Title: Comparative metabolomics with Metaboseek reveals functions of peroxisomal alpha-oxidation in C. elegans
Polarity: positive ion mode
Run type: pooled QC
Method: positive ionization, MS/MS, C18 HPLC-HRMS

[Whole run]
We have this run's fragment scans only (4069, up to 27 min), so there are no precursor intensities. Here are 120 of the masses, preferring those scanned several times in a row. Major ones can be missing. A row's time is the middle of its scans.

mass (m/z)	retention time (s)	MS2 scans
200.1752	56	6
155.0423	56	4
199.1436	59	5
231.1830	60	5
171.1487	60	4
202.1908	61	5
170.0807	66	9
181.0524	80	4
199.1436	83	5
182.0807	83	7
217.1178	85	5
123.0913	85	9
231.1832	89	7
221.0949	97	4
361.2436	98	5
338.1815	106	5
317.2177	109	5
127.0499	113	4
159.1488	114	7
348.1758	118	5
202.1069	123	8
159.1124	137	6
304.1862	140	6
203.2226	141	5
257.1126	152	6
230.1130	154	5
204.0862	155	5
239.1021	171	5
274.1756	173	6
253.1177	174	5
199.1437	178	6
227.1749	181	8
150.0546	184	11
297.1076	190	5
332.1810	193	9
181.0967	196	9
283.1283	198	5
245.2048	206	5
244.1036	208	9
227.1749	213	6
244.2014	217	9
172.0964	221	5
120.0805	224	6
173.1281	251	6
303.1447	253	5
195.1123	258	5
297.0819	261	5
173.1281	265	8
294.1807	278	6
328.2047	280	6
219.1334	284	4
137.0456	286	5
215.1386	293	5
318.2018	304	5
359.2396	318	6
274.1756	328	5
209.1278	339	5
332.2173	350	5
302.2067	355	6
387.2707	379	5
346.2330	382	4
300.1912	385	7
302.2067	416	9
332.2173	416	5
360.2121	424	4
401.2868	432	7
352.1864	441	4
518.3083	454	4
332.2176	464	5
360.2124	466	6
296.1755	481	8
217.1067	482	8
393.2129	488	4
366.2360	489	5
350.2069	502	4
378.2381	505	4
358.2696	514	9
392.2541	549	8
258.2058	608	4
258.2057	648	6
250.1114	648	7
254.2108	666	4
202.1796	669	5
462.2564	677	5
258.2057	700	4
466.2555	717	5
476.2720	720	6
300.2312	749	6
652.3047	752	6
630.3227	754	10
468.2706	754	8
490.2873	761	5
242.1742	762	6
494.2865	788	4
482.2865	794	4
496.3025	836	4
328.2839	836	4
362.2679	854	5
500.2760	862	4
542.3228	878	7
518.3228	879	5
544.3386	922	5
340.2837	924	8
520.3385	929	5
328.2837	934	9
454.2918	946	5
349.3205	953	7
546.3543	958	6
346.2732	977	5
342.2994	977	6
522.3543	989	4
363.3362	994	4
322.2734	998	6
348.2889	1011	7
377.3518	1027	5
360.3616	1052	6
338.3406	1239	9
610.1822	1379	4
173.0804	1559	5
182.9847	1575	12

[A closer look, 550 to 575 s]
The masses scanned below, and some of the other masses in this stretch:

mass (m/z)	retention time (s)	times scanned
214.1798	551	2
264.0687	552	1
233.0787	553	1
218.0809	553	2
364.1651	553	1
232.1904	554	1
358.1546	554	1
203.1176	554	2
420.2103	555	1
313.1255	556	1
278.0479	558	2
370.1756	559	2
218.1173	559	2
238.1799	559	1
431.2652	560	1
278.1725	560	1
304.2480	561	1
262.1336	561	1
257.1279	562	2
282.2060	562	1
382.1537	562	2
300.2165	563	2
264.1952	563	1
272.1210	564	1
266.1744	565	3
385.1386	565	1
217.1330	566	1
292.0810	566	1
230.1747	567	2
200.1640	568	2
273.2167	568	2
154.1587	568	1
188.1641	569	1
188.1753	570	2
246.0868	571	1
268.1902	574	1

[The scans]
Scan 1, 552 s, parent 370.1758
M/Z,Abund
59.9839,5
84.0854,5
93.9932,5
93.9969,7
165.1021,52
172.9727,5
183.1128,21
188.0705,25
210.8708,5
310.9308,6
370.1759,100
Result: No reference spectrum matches. Tentative formulas, best first: C20H24N3O4+ 0.38. Fragments with one fitting formula: 165.1021 C9H13N2O+.

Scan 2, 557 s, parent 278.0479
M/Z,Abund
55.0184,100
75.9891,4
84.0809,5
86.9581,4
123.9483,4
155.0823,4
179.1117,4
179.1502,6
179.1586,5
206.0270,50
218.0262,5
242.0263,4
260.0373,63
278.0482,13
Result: Ion formula probably C13H12NO4S+. (p = 0.58).
Structure candidates for C13H11NO4S [M+H]+, most likely first:
0.10 O=C(O)CCN1C(=O)SC(=Cc2ccccc2)C1=O
0.90 something else
Fragment ions:
55.0184 C3H3O+
206.0270 C10H8NO2S+ loss of C3H4O2
218.0262 C11H8NO2S+ loss of C2H4O2
260.0373 C13H10NO3S+ loss of H2O
278.0482 precursor

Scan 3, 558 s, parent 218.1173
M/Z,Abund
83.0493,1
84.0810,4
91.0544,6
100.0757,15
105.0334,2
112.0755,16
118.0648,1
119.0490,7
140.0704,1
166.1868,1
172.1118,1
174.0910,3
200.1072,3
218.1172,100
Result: Composition C13H16NO2+; not identified further. (p = 1.00).
Fragment ions:
83.0493 C5H7O+ loss of C8H9NO
84.0810 C5H10N+ loss of C8H6O2
91.0544 C7H7+ loss of C6H9NO2
100.0757 C5H10NO+ loss of C8H6O
105.0334 C7H5O+ loss of C6H11NO
112.0755 C6H10NO+ loss of C7H6O
118.0648 C8H8N+ loss of C5H8O2
119.0490 C8H7O+ loss of C5H9NO
140.0704 C7H10NO2+ loss of C6H6
172.1118 C12H14N+ loss of CH2O2
174.0910 C11H12NO+ loss of C2H4O
200.1072 C13H14NO+ loss of H2O
218.1172 precursor

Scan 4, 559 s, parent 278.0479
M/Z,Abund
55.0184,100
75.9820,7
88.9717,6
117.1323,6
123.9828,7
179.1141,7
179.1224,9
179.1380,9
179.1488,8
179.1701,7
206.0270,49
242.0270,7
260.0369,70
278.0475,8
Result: Ion formula probably C13H12NO4S+. (p = 0.58).
Structure candidates for C13H11NO4S [M+H]+, most likely first:
0.10 O=C(O)CCN1C(=O)SC(=Cc2ccccc2)C1=O
0.90 something else
Fragment ions:
55.0184 C3H3O+
206.0270 C10H8NO2S+ loss of C3H4O2
242.0270 C13H8NO2S+ loss of 2 H2O
260.0369 C13H10NO3S+ loss of H2O
278.0475 precursor

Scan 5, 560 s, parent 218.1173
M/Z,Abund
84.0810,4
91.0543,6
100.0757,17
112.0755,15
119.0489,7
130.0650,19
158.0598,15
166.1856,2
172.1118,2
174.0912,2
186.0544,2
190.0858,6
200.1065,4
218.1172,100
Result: C13H16NO2+; most likely C13H15NO2 as [M+H]+. No structure assigned. (p = 0.84).
Structure candidates for C13H15NO2 [M+H]+, most likely first:
0.44 1-phenacylpiperidin-2-one, O=C(CN1CCCCC1=O)c1ccccc1
0.56 something else
Fragment ions:
84.0810 C5H10N+ loss of C8H6O2
91.0543 C7H7+ loss of C6H9NO2
100.0757 C5H10NO+ loss of C8H6O
112.0755 C6H10NO+ loss of C7H6O
119.0489 C8H7O+ loss of C5H9NO
130.0650 C9H8N+ loss of C4H8O2
158.0598 C10H8NO+ loss of C3H8O
172.1118 C12H14N+ loss of CH2O2
174.0912 C11H12NO+ loss of C2H4O
190.0858 C11H12NO2+ loss of C2H4
200.1065 C13H14NO+ loss of H2O
218.1172 precursor

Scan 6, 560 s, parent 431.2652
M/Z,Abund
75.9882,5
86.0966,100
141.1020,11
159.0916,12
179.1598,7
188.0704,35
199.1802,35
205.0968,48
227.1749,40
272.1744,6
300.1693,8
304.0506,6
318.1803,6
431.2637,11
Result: C23H35N4O4+; most likely C23H34N4O4 as [M+H]+. No structure assigned. (p = 0.95). Likely class: Polypeptides.
Structure candidates for C23H34N4O4 [M+H]+, most likely first:
0.17 CC(C)CC(N)C(=O)NC(CC(C)C)C(=O)NC(Cc1c[nH]c2ccccc12)C(=O)O
0.12 CCC(C)C(N)C(=O)NC(CC(C)C)C(=O)NC(Cc1c[nH]c2ccccc12)C(=O)O
0.10 CCC(C)C(NC(=O)C(N)CC(C)C)C(=O)NC(Cc1c[nH]c2ccccc12)C(=O)O
0.08 CCC(C)C(N)C(=O)NC(C(=O)NC(Cc1c[nH]c2ccccc12)C(=O)O)C(C)CC
0.53 something else
Fragment ions:
86.0966 C5H12N+
141.1020 C7H13N2O+
159.0916 C10H11N2+
188.0704 C11H10NO2+
199.1802 C11H23N2O+
205.0968 C11H13N2O2+
227.1749 C12H23N2O2+
272.1744 C16H22N3O+ loss of C7H13NO3
300.1693 C17H22N3O2+ loss of C6H13NO2
318.1803 C17H24N3O3+ loss of C6H11NO
431.2637 precursor

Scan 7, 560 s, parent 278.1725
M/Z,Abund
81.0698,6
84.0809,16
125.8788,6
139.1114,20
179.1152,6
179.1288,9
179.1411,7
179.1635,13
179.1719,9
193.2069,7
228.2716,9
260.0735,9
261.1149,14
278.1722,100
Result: Ion formula probably C14H25NNaO3+. This ion alone may not settle the call.

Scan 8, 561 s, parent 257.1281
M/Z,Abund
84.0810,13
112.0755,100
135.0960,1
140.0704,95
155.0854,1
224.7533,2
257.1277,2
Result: Composition C15H17N2O2+; not identified further. (p = 1.00).
Fragment ions:
84.0810 C5H10N+ loss of C10H7NO2
112.0755 C6H10NO+ loss of C9H7NO
140.0704 C7H10NO2+ loss of C8H7N
257.1277 precursor

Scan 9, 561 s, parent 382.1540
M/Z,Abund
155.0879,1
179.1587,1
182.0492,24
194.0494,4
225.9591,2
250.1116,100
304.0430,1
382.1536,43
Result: [M+H]+ of C16H23N5O4S; a weak lead is CSc1nc(NCC=C(C)C)c2ncn(C3OC(CO)C(O)C3O)c2n1 or something close to it. (p = 0.52). Likely class: Purine nucleosides.
Structure candidates for C16H23N5O4S [M+H]+, most likely first:
0.43 CSc1nc(NCC=C(C)C)c2ncn(C3OC(CO)C(O)C3O)c2n1
0.57 something else
Fragment ions:
182.0492 C6H8N5S+
194.0494 C7H8N5S+ loss of C9H16O4
250.1116 C11H16N5S+ loss of C5H8O4
382.1536 precursor

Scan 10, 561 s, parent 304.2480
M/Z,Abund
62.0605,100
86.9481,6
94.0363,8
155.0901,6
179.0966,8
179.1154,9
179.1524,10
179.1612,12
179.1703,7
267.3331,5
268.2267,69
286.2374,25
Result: Composition C16H34NO4+; not identified further. (p = 0.96).
Structure candidates for C16H33NO4 [M+H]+, most likely first:
0.06 CCCCCCCCCCC(O)C1NC(CO)C(O)C1O
0.06 2-decyl-2-(hydroxymethyl)piperidine-3,4,5-triol, CCCCCCCCCCC1(CO)NCC(O)C(O)C1O
0.88 something else
Fragment ions:
62.0605 C2H8NO+
268.2267 C16H30NO2+ loss of 2 H2O
286.2374 C16H32NO3+ loss of H2O

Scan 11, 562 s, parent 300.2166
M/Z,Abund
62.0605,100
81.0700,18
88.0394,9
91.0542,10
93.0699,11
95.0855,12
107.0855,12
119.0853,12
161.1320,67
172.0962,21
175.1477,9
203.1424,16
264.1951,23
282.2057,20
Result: C16H30NO4+; most likely C16H29NO4 as [M+H]+. No structure assigned. (p = 0.79).
Fragment ions:
62.0605 C2H8NO+
81.0700 C6H9+
88.0394 C3H6NO2+
91.0542 C7H7+
93.0699 C7H9+
95.0855 C7H11+
107.0855 C8H11+ loss of C8H19NO4
119.0853 C9H11+
161.1320 C12H17+
172.0962 C8H14NO3+ loss of C8H16O
175.1477 C13H19+
203.1424 C14H19O+
264.1951 C16H26NO2+ loss of 2 H2O
282.2057 C16H28NO3+ loss of H2O

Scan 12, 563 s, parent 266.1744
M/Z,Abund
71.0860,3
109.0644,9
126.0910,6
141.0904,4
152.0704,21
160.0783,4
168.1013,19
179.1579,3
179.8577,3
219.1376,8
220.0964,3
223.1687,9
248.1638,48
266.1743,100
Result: Composition C15H24NO3+; not identified further. (p = 1.00).
Fragment ions:
71.0860 C5H11+ loss of C10H13NO3
109.0644 C7H9O+ loss of C8H15NO2
126.0910 C7H12NO+ loss of C8H12O2
141.0904 C8H13O2+ loss of C7H11NO
152.0704 C8H10NO2+ loss of C7H14O
168.1013 C9H14NO2+ loss of C6H10O
219.1376 C14H19O2+ loss of CH5NO
223.1687 C14H23O2+ loss of HNCO
248.1638 C15H22NO2+ loss of H2O
266.1743 precursor

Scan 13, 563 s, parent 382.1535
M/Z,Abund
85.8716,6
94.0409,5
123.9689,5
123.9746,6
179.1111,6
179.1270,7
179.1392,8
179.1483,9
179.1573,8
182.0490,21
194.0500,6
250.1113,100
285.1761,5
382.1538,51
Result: Ion formula probably C16H24N5O4S+. (p = 0.59).
Structure candidates for C16H23N5O4S [M+H]+, most likely first:
0.44 CSc1nc(NCC=C(C)C)c2ncn(C3OC(CO)C(O)C3O)c2n1
0.03 CSc1nc2c(NCC=C(C)C)ncnc2n1C1OC(CO)C(O)C1O
0.53 something else
Fragment ions:
123.9689 CH2NO4S+
179.1270 C8H19O4+
179.1392 C7H19N2O3+
182.0490 C6H8N5S+
194.0500 C7H8N5S+ loss of C9H16O4
250.1113 C11H16N5S+ loss of C5H8O4
382.1538 precursor

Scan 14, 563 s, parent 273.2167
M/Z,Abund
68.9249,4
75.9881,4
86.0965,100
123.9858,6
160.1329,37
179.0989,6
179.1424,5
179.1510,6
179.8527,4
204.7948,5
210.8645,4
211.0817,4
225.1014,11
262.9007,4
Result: C14H29N2O3+; most likely C14H28N2O3 as [M+H]+. No structure assigned. (p = 0.80). Likely class: Carboxylic acids and derivatives.
Fragment ions:
86.0965 C5H12N+ loss of C9H17NO3
160.1329 C8H18NO2+ loss of C6H11NO
179.1424 C12H19O+

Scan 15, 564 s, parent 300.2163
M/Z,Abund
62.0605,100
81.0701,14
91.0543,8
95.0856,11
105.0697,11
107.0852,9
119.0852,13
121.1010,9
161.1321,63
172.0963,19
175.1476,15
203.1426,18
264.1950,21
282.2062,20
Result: C16H30NO4+; most likely C16H29NO4 as [M+H]+. No structure assigned. (p = 0.79).
Fragment ions:
62.0605 C2H8NO+
81.0701 C6H9+
91.0543 C7H7+
95.0856 C7H11+
105.0697 C8H9+
107.0852 C8H11+ loss of C8H19NO4
119.0852 C9H11+
121.1010 C9H13+ loss of C7H17NO4
161.1321 C12H17+
172.0963 C8H14NO3+ loss of C8H16O
175.1476 C13H19+
203.1426 C14H19O+
264.1950 C16H26NO2+ loss of 2 H2O
282.2062 C16H28NO3+ loss of H2O

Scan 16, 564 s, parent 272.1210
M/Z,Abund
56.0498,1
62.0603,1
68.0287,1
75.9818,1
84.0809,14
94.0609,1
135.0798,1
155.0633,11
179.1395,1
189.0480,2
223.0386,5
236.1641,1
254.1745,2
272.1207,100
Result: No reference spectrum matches. No confident formula. Fragments with one fitting formula: 84.0809 C5H10N+, 62.0603 C2H8NO+, 56.0498 C3H6N+. Often a marker: 84.0809 (lysine or pipecolate immonium); isomers are possible.

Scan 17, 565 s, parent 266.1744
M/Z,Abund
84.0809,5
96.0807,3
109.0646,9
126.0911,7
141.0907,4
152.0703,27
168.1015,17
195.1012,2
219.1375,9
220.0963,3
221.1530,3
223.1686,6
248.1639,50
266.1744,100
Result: Composition C15H24NO3+; not identified further. (p = 1.00).
Fragment ions:
84.0809 C5H10N+ loss of C10H14O3
96.0807 C6H10N+ loss of C9H14O3
109.0646 C7H9O+ loss of C8H15NO2
126.0911 C7H12NO+ loss of C8H12O2
141.0907 C8H13O2+ loss of C7H11NO
152.0703 C8H10NO2+ loss of C7H14O
168.1015 C9H14NO2+ loss of C6H10O
195.1012 C11H15O3+ loss of C4H9N
219.1375 C14H19O2+ loss of CH5NO
221.1530 C14H21O2+ loss of CH3NO
223.1686 C14H23O2+ loss of HNCO
248.1639 C15H22NO2+ loss of H2O
266.1744 precursor

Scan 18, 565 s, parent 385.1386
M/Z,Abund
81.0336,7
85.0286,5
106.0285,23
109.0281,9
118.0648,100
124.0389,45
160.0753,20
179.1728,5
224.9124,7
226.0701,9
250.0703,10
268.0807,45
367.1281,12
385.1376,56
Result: [M+H]+ of C20H20N2O6; best candidate, uncertain: O=C(OCC1OC(n2ccc3ccccc32)C(O)C(O)C1O)c1cccnc1. (p = 0.67).
Structure candidates for C20H20N2O6 [M+H]+, most likely first:
0.67 O=C(OCC1OC(n2ccc3ccccc32)C(O)C(O)C1O)c1cccnc1
0.33 something else
Fragment ions:
81.0336 C5H5O+
85.0286 C4H5O2+
106.0285 C6H4NO+
109.0281 C6H5O2+
118.0648 C8H8N+
124.0389 C6H6NO2+
160.0753 C10H10NO+
226.0701 C10H12NO5+ loss of C10H9NO
250.0703 C12H12NO5+ loss of C8H9NO
268.0807 C12H14NO6+ loss of C8H7N
367.1281 C20H19N2O5+ loss of H2O
385.1376 precursor

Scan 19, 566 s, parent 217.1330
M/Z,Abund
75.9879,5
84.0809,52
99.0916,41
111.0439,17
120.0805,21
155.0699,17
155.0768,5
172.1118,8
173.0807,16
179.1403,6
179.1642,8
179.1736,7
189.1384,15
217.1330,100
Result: C13H17N2O+; most likely C13H16N2O as [M+H]+. No structure assigned. (p = 0.75).
Fragment ions:
84.0809 C5H10N+ loss of C8H7NO
99.0916 C5H11N2+ loss of C8H6O
120.0805 C8H10N+ loss of C5H7NO
172.1118 C12H14N+ loss of CH3NO
189.1384 C12H17N2+ loss of CO
217.1330 precursor

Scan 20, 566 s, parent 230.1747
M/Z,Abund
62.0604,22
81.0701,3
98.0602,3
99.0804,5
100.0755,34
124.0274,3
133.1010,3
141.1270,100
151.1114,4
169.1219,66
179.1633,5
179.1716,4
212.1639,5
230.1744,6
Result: C12H24NO3+; most likely C12H23NO3 as [M+H]+. No structure assigned. (p = 0.95).
Fragment ions:
62.0604 C2H8NO+ loss of C10H16O2
99.0804 C6H11O+ loss of C6H13NO2
100.0755 C5H10NO+ loss of C7H14O2
141.1270 C9H17O+ loss of C3H7NO2
169.1219 C10H17O2+ loss of C2H7NO
212.1639 C12H22NO2+ loss of H2O
230.1744 precursor

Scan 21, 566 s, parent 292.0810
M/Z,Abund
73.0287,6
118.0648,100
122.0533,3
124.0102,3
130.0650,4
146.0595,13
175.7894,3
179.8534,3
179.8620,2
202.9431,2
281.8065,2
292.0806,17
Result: C14H14NO6+; most likely C14H13NO6 as [M+H]+. No structure assigned. (p = 0.74).
Structure candidates for C14H13NO6 [M+H]+, most likely first:
0.42 2-hydroxy-2-(1H-indol-3-ylmethyl)-4-oxopentanedioic acid, O=C(O)C(=O)CC(O)(Cc1c[nH]c2ccccc12)C(=O)O
0.58 something else
Fragment ions:
73.0287 C3H5O2+
118.0648 C8H8N+ loss of C6H6O6
146.0595 C9H8NO+ loss of C5H6O5
292.0806 precursor

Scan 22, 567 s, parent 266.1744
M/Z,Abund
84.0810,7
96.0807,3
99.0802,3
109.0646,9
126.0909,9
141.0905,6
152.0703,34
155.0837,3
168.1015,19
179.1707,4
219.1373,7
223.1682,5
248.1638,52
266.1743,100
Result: Composition C15H24NO3+; not identified further. (p = 1.00).
Fragment ions:
84.0810 C5H10N+ loss of C10H14O3
96.0807 C6H10N+ loss of C9H14O3
99.0802 C6H11O+ loss of C9H13NO2
109.0646 C7H9O+ loss of C8H15NO2
126.0909 C7H12NO+ loss of C8H12O2
141.0905 C8H13O2+ loss of C7H11NO
152.0703 C8H10NO2+ loss of C7H14O
168.1015 C9H14NO2+ loss of C6H10O
219.1373 C14H19O2+ loss of CH5NO
223.1682 C14H23O2+ loss of HNCO
248.1638 C15H22NO2+ loss of H2O
266.1743 precursor

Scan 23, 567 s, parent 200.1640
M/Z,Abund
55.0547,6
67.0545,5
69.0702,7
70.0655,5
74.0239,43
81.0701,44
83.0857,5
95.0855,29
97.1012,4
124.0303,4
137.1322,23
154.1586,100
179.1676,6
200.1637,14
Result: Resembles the [M+H-H2O]+ spectrum of 2-amino-3-hydroxynonanoic acid (CCCCCCC(O)C(N)C(=O)O, m/z 172.1332); the precursor differs by +C2H4. Ion formula C11H22NO2+. The formula is firmer than the structure.
Fragment ions:
55.0547 C4H7+ loss of C7H15NO2
67.0545 C5H7+ loss of C6H15NO2
69.0702 C5H9+ loss of C6H13NO2
70.0655 C4H8N+ loss of C7H14O2
74.0239 C2H4NO2+ loss of C9H18
81.0701 C6H9+ loss of C5H13NO2
83.0857 C6H11+ loss of C5H11NO2
95.0855 C7H11+ loss of C4H11NO2
97.1012 C7H13+ loss of C4H9NO2
137.1322 C10H17+ loss of CH5NO2
154.1586 C10H20N+ loss of CH2O2
200.1637 precursor

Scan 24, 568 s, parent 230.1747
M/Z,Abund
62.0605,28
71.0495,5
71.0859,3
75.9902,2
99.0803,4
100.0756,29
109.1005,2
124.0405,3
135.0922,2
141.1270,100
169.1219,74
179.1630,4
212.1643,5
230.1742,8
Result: C12H24NO3+; most likely C12H23NO3 as [M+H]+. No structure assigned. (p = 0.96).
Fragment ions:
62.0605 C2H8NO+ loss of C10H16O2
71.0495 C4H7O+ loss of C8H17NO2
99.0803 C6H11O+ loss of C6H13NO2
100.0756 C5H10NO+ loss of C7H14O2
141.1270 C9H17O+ loss of C3H7NO2
169.1219 C10H17O2+ loss of C2H7NO
212.1643 C12H22NO2+ loss of H2O
230.1742 precursor

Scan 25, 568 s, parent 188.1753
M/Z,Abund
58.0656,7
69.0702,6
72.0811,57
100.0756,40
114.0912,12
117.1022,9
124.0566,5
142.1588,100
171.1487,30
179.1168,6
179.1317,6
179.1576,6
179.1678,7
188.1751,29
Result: C9H22N3O+; most likely C9H21N3O as [M+H]+. No structure assigned. (p = 0.97).
Structure candidates for C9H21N3O [M+H]+, most likely first:
0.39 N1-Acetylspermidine, CC(=O)NCCCNCCCCN
0.04 5-amino-N-(4-aminobutyl)pentanamide, NCCCCNC(=O)CCCCN
0.03 N-(4-aminobutyl)-3-(dimethylamino)propanamide, CN(C)CCC(=O)NCCCCN (in silico)
0.03 N8-Acetylspermidine, CC(=O)NCCCCNCCCN
0.51 something else
Fragment ions:
58.0656 C3H8N+ loss of C6H14N2O
69.0702 C5H9+ loss of C4H13N3O
72.0811 C4H10N+ loss of C5H12N2O
100.0756 C5H10NO+ loss of C4H12N2
114.0912 C6H12NO+ loss of C3H10N2
117.1022 C5H13N2O+ loss of C4H9N
171.1487 C9H19N2O+ loss of NH3
188.1751 precursor

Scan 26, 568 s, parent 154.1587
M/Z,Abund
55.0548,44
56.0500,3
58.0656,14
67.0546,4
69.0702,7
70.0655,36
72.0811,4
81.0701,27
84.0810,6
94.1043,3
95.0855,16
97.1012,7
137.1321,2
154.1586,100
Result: Composition C10H20N+; not identified further. (p = 0.99). Likely class: Organonitrogen compounds. Possibly formed in the source.
Fragment ions:
55.0548 C4H7+ loss of C6H13N
56.0500 C3H6N+ loss of C7H14
58.0656 C3H8N+ loss of C7H12
67.0546 C5H7+ loss of C5H13N
69.0702 C5H9+ loss of C5H11N
70.0655 C4H8N+ loss of C6H12
72.0811 C4H10N+ loss of C6H10
81.0701 C6H9+ loss of C4H11N
84.0810 C5H10N+ loss of C5H10
95.0855 C7H11+ loss of C3H9N
97.1012 C7H13+ loss of C3H7N
137.1321 C10H17+ loss of NH3
154.1586 precursor

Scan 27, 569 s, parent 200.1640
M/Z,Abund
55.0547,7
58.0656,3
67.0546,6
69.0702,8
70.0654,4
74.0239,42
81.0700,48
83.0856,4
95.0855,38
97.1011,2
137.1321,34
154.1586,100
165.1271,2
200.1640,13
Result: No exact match. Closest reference: 2-amino-3-hydroxynonanoic acid, CCCCCCC(O)C(N)C(=O)O ([M+H-H2O]+ 172.1332), shifted by +28.0313 (+C2H4). Ion formula C11H22NO2+. The formula is firmer than the structure.
Fragment ions:
55.0547 C4H7+ loss of C7H15NO2
58.0656 C3H8N+ loss of C8H14O2
67.0546 C5H7+ loss of C6H15NO2
69.0702 C5H9+ loss of C6H13NO2
70.0654 C4H8N+ loss of C7H14O2
74.0239 C2H4NO2+ loss of C9H18
81.0700 C6H9+ loss of C5H13NO2
83.0856 C6H11+ loss of C5H11NO2
95.0855 C7H11+ loss of C4H11NO2
97.1011 C7H13+ loss of C4H9NO2
137.1321 C10H17+ loss of CH5NO2
154.1586 C10H20N+ loss of CH2O2
200.1640 precursor

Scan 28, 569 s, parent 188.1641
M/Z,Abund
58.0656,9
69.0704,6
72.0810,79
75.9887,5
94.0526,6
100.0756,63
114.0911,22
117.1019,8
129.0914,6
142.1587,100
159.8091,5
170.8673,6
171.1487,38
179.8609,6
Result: C10H22NO2+; most likely C10H21NO2 as [M+H]+. No structure assigned. (p = 0.96). Likely class: Carboxylic acids and derivatives.
Fragment ions:
58.0656 C3H8N+ loss of C7H14O2
69.0704 C5H9+ loss of C5H13NO2
72.0810 C4H10N+ loss of C6H12O2
100.0756 C5H10NO+ loss of C5H12O
114.0911 C6H12NO+ loss of C4H10O
129.0914 C7H13O2+ loss of C3H9N
142.1587 C9H20N+ loss of CH2O2

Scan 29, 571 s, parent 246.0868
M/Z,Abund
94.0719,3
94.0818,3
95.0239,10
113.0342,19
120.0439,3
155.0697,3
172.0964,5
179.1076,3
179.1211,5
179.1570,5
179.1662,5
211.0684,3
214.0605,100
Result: C12H12N3O3+; most likely C12H11N3O3 as [M+H]+. No structure assigned. (p = 0.81).
Fragment ions:
95.0239 C4H3N2O+ loss of C8H9NO2
113.0342 C4H5N2O2+ loss of C8H7NO
214.0605 C11H8N3O2+ loss of CH4O

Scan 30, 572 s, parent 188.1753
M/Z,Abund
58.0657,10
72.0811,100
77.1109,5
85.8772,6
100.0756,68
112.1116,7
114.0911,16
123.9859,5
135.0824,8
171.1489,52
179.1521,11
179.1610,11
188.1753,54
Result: Neutral formula C9H21N3O ([M+H]+); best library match N1-Acetylspermidine, SMILES CC(=O)NCCCNCCCCN. Isomers are not excluded. Compound class: Organic acids and derivatives > Carboximidic acids and derivatives.
Fragment ions:
58.0657 C3H8N+ loss of C6H14N2O
72.0811 C4H10N+ from *CCCCN
100.0756 C5H10NO+ from *CCCNC(C)=O
112.1116 C7H14N+ loss of C2H8N2O
114.0911 C6H12NO+ loss of C3H10N2
171.1489 C9H19N2O+ loss of NH3
188.1753 precursor

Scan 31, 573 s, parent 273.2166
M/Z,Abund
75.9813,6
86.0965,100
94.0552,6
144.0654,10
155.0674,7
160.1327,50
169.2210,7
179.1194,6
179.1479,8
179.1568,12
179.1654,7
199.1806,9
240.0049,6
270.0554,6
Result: C14H29N2O3+; most likely C14H28N2O3 as [M+H]+. No structure assigned. This scan alone may not settle the call. (p = 0.74).
Fragment ions:
86.0965 C5H12N+ loss of C9H17NO3
144.0654 C6H10NO3+ loss of C8H19N
160.1327 C8H18NO2+ loss of C6H11NO
199.1806 C11H23N2O+ loss of C3H6O2

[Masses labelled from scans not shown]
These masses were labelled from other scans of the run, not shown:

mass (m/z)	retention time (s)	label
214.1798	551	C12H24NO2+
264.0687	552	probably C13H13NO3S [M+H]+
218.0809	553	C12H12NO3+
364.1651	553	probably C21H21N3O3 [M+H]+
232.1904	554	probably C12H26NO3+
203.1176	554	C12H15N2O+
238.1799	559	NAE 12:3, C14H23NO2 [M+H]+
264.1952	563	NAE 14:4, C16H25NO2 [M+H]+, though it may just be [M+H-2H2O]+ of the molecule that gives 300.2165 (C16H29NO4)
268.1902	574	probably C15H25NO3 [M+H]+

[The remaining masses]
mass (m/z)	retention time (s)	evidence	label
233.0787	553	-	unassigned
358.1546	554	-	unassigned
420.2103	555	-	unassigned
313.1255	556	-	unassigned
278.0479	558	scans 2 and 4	tentatively C13H12NO4S+
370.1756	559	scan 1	unassigned
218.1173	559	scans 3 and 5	probably C13H15NO2 [M+H]+
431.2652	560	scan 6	probably C23H34N4O4 [M+H]+
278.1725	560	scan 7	tentatively C14H25NNaO3+
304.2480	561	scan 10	C16H34NO4+
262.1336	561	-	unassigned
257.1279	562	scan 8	C15H17N2O2+
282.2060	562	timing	probably [M+H-H2O]+ of the molecule that gives 300.2165 (C16H29NO4)
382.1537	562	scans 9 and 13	tentatively CSc1nc(NCC=C(C)C)c2ncn(C3OC(CO)C(O)C3O)c2n1 or an isomer, C16H23N5O4S [M+H]+
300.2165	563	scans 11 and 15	probably C16H29NO4 [M+H]+
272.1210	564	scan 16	unassigned
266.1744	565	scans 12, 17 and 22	C15H24NO3+
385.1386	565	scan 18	tentatively O=C(OCC1OC(n2ccc3ccccc32)C(O)C(O)C1O)c1cccnc1, C20H20N2O6 [M+H]+
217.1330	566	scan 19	probably C13H16N2O [M+H]+
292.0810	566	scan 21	probably C14H13NO6 [M+H]+
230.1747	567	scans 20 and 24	probably C12H23NO3 [M+H]+
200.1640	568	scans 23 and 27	C11H22NO2+
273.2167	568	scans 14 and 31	probably C14H28N2O3 [M+H]+
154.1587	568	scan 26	C10H20N+
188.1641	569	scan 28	probably C10H21NO2 [M+H]+
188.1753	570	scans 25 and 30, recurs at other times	putatively N1-Acetylspermidine, C9H21N3O [M+H]+ (perhaps background, or a peak's tail)
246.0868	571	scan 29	probably C12H11N3O3 [M+H]+

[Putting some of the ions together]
- At 563 s, 2 masses probably come from one molecule, C16H29NO4: 300.2165 [M+H]+ and 282.2060 [M+H-H2O]+.